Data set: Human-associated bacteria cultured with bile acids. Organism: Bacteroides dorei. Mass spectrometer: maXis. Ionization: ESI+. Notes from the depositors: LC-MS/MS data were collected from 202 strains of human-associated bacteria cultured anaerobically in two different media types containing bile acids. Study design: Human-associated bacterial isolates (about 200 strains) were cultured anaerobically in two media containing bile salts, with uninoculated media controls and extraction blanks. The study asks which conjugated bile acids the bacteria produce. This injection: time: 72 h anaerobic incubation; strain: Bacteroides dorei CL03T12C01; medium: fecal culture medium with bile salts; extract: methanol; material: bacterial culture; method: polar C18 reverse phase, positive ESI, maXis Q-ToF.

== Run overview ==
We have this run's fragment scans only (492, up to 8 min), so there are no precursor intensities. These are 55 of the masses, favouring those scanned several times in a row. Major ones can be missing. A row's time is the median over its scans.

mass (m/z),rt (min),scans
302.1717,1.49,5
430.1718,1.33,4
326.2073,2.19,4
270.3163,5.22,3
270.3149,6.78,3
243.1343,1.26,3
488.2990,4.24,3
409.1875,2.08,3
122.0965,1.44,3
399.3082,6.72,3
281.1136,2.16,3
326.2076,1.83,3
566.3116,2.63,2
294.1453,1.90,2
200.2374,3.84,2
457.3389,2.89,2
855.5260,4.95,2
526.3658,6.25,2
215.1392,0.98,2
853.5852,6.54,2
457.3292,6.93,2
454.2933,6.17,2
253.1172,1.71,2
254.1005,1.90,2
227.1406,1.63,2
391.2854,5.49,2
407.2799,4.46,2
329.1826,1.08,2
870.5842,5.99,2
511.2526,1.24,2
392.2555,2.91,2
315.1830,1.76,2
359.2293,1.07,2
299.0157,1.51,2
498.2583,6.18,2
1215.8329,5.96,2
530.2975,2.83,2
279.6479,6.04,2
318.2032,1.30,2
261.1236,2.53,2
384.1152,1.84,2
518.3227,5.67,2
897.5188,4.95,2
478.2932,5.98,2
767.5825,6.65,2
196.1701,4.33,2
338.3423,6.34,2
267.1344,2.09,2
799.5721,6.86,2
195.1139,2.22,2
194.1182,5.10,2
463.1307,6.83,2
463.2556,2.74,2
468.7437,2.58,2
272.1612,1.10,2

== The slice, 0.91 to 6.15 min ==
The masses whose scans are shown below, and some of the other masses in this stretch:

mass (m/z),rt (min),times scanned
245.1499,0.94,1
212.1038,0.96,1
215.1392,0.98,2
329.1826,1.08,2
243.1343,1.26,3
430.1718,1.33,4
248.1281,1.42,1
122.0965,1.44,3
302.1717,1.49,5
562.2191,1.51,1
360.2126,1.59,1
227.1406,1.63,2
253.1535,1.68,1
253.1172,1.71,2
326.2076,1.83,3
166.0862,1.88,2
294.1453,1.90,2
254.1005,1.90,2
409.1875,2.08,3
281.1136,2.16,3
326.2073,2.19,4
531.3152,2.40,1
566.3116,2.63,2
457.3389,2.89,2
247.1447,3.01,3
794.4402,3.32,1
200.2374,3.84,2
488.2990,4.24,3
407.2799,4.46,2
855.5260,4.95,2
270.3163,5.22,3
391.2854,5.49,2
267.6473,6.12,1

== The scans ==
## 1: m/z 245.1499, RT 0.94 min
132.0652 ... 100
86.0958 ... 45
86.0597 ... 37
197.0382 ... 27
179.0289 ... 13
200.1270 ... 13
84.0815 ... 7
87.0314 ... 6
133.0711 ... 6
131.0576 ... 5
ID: Ion C11H21N2O4+, likely [M+H]+ of C11H20N2O4; structure open. Estimated probability 0.96. Likely class: Carboxylic acids and derivatives.
Possible structures for C11H20N2O4 [M+H]+ (probability): CC(C)CC(N)C(=O)N1CC(O)CC1C(=O)O: 0.33; isoleucyl-hydroxyproline, CCC(C)C(N)C(=O)N1CC(O)CC1C(=O)O: 0.10; not listed: 0.57
Annotated peaks: m/z 84.0815 C5H10N+; m/z 86.0597 C4H8NO+; m/z 86.0958 C5H12N+; m/z 132.0652 C5H10NO3+

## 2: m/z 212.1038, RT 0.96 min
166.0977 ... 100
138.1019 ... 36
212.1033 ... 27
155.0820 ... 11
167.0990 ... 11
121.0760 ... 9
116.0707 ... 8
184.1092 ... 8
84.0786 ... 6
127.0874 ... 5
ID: Ion C9H14N3O3+, likely [M+H]+ of C9H13N3O3; structure open. Estimated probability 0.90. Likely class: Carboxylic acids and derivatives.
Annotated peaks: m/z 116.0707 C5H10NO2+; m/z 121.0760 C7H9N2+; m/z 127.0874 C6H11N2O+; m/z 138.1019 C7H12N3+; m/z 155.0820 C7H11N2O2+; m/z 166.0977 C8H12N3O+; m/z 212.1033 C9H14N3O3+ (precursor)

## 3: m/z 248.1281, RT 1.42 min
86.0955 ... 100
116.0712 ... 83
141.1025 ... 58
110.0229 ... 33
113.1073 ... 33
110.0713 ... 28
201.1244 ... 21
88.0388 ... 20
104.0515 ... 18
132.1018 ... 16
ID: Low-mass fragments fit 141.1025 C7H13N2O+, 116.0712 C5H10NO2+, 113.1073 C6H13N2+, 110.0713 C5H8N3+, 88.0388 C3H6NO2+. Commonly read as 110.0713 (histidine immonium), though other structures fit. No confident formula. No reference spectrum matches.

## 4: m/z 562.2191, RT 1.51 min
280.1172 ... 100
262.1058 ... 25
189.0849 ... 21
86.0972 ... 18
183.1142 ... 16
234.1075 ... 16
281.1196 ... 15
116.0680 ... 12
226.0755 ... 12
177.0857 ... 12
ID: No confident formula. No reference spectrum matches.

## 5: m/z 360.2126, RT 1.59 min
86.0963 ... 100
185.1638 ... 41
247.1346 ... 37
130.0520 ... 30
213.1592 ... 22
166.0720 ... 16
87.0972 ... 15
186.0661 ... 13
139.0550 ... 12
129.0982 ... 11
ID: Ion formula C16H30N3O6+; adduct and structure open. Estimated probability 0.98.
Possible structures for C16H29N3O6 [M+H]+ (probability): Leu-Asp-Leu, CC(C)CC(N)C(=O)NC(CC(=O)O)C(=O)NC(CC(C)C)C(=O)O: 0.15; Leu-Val-Glu, CC(C)CC(N)C(=O)NC(C(=O)NC(CCC(=O)O)C(=O)O)C(C)C: 0.14; Ile-Asp-Ile, CCC(C)C(N)C(=O)NC(CC(=O)O)C(=O)NC(C(=O)O)C(C)CC: 0.07; Ile-Val-Glu, CCC(C)C(N)C(=O)NC(C(=O)NC(CCC(=O)O)C(=O)O)C(C)C: 0.07; not listed: 0.57
Annotated peaks: m/z 86.0963 C5H12N+; m/z 130.0520 C8H6N2+•; m/z 139.0550 C11H7+; m/z 185.1638 C10H21N2O+; m/z 186.0661 C10H8N3O+; m/z 213.1592 C11H21N2O2+

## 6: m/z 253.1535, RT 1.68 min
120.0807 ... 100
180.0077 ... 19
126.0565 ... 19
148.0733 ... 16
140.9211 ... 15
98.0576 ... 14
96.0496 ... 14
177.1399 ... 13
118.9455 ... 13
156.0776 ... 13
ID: Low-mass fragments fit 120.0807 C8H10N+. Commonly read as 120.0807 (phenylalanine immonium), though other structures fit. No confident formula. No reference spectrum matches.

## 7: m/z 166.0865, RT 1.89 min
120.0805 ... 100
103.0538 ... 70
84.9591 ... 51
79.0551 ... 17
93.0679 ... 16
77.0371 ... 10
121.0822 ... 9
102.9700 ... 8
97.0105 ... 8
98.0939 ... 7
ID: Ion formula C9H12NO2+; adduct and structure open. Possibly formed in the source. Estimated probability 1.00.
Annotated peaks: m/z 79.0551 C6H7+; m/z 103.0538 C8H7+; m/z 120.0805 C8H10N+

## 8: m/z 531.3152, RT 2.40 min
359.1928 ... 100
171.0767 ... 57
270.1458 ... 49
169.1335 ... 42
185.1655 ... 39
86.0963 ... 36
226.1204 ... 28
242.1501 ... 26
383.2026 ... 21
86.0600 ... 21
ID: Low-mass fragments fit 171.0767 C7H11N2O3+, 169.1335 C9H17N2O+, 86.0963 C5H12N+, 86.0600 C4H8NO+. Commonly read as 86.0963 (leucine or isoleucine immonium), though other structures fit. No confident formula. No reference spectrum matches.

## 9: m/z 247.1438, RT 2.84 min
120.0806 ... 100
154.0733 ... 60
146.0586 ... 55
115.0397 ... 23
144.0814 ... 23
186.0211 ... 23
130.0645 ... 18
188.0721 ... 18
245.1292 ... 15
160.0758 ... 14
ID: Tentative composition C14H19N2O2+. Estimated probability 0.66.
Annotated peaks: m/z 120.0806 C8H10N+; m/z 130.0645 C9H8N+; m/z 144.0814 C10H10N+; m/z 154.0733 C7H10N2O2+•; m/z 160.0758 C10H10NO+

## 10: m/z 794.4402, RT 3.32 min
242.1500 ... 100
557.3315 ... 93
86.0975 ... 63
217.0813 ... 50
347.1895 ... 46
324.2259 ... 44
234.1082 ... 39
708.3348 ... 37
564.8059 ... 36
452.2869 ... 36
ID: No confident formula. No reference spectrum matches.

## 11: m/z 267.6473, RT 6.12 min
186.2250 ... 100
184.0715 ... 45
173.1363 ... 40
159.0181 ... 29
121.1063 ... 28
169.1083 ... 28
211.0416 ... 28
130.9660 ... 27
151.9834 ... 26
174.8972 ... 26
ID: No confident formula. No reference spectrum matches.

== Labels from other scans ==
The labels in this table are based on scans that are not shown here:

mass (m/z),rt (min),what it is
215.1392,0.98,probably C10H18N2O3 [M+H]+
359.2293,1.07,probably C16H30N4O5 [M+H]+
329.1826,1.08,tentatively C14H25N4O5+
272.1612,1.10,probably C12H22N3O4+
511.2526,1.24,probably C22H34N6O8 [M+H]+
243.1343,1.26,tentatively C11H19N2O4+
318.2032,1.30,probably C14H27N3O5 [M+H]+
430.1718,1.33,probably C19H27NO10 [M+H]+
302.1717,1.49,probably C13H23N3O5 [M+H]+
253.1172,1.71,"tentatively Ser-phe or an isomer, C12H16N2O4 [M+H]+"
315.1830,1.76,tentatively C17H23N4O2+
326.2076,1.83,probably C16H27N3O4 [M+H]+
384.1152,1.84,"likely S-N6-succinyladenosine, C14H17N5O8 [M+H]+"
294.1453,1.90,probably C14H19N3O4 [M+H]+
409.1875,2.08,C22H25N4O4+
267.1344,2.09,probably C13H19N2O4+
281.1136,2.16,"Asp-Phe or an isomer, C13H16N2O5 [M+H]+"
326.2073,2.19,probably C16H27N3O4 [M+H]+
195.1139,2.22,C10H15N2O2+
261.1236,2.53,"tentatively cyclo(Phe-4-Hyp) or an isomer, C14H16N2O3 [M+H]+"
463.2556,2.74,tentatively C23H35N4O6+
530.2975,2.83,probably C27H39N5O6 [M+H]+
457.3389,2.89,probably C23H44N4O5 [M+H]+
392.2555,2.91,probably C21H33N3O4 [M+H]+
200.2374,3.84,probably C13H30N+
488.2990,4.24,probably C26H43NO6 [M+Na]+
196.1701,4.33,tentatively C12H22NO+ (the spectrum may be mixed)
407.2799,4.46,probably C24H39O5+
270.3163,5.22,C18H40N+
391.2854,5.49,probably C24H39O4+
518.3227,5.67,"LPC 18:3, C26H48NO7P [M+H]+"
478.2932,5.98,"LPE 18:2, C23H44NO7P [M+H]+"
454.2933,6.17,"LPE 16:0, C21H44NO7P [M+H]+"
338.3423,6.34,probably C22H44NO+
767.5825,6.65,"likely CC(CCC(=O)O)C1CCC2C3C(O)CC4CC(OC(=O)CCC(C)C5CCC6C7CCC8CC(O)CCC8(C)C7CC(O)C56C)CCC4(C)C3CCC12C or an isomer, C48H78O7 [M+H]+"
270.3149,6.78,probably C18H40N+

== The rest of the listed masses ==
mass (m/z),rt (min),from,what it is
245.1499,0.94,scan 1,probably C11H20N2O4 [M+H]+
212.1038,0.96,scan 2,probably C9H13N3O3 [M+H]+
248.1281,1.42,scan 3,unknown
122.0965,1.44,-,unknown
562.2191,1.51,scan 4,unknown
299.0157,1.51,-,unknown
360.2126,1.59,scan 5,C16H30N3O6+
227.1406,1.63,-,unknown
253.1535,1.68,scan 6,unknown
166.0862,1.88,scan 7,C9H12NO2+
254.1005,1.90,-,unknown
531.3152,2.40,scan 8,unknown
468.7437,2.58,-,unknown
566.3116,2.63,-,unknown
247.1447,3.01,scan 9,tentatively C14H19N2O2+
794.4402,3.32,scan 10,unknown
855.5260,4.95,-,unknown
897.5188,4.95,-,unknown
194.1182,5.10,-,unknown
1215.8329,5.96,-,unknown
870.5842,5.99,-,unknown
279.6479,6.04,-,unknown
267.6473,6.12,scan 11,unknown
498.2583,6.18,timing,probably [M+2Na-H]+ of the molecule that gives 454.2933 (LPE 16:0)
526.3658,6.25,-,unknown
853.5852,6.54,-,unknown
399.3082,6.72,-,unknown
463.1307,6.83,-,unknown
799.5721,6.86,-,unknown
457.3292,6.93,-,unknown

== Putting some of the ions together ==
- At 6.17 min, 2 masses probably come from one molecule, LPE 16:0 (C21H44NO7P): 454.2933 [M+H]+ and 498.2583 [M+2Na-H]+.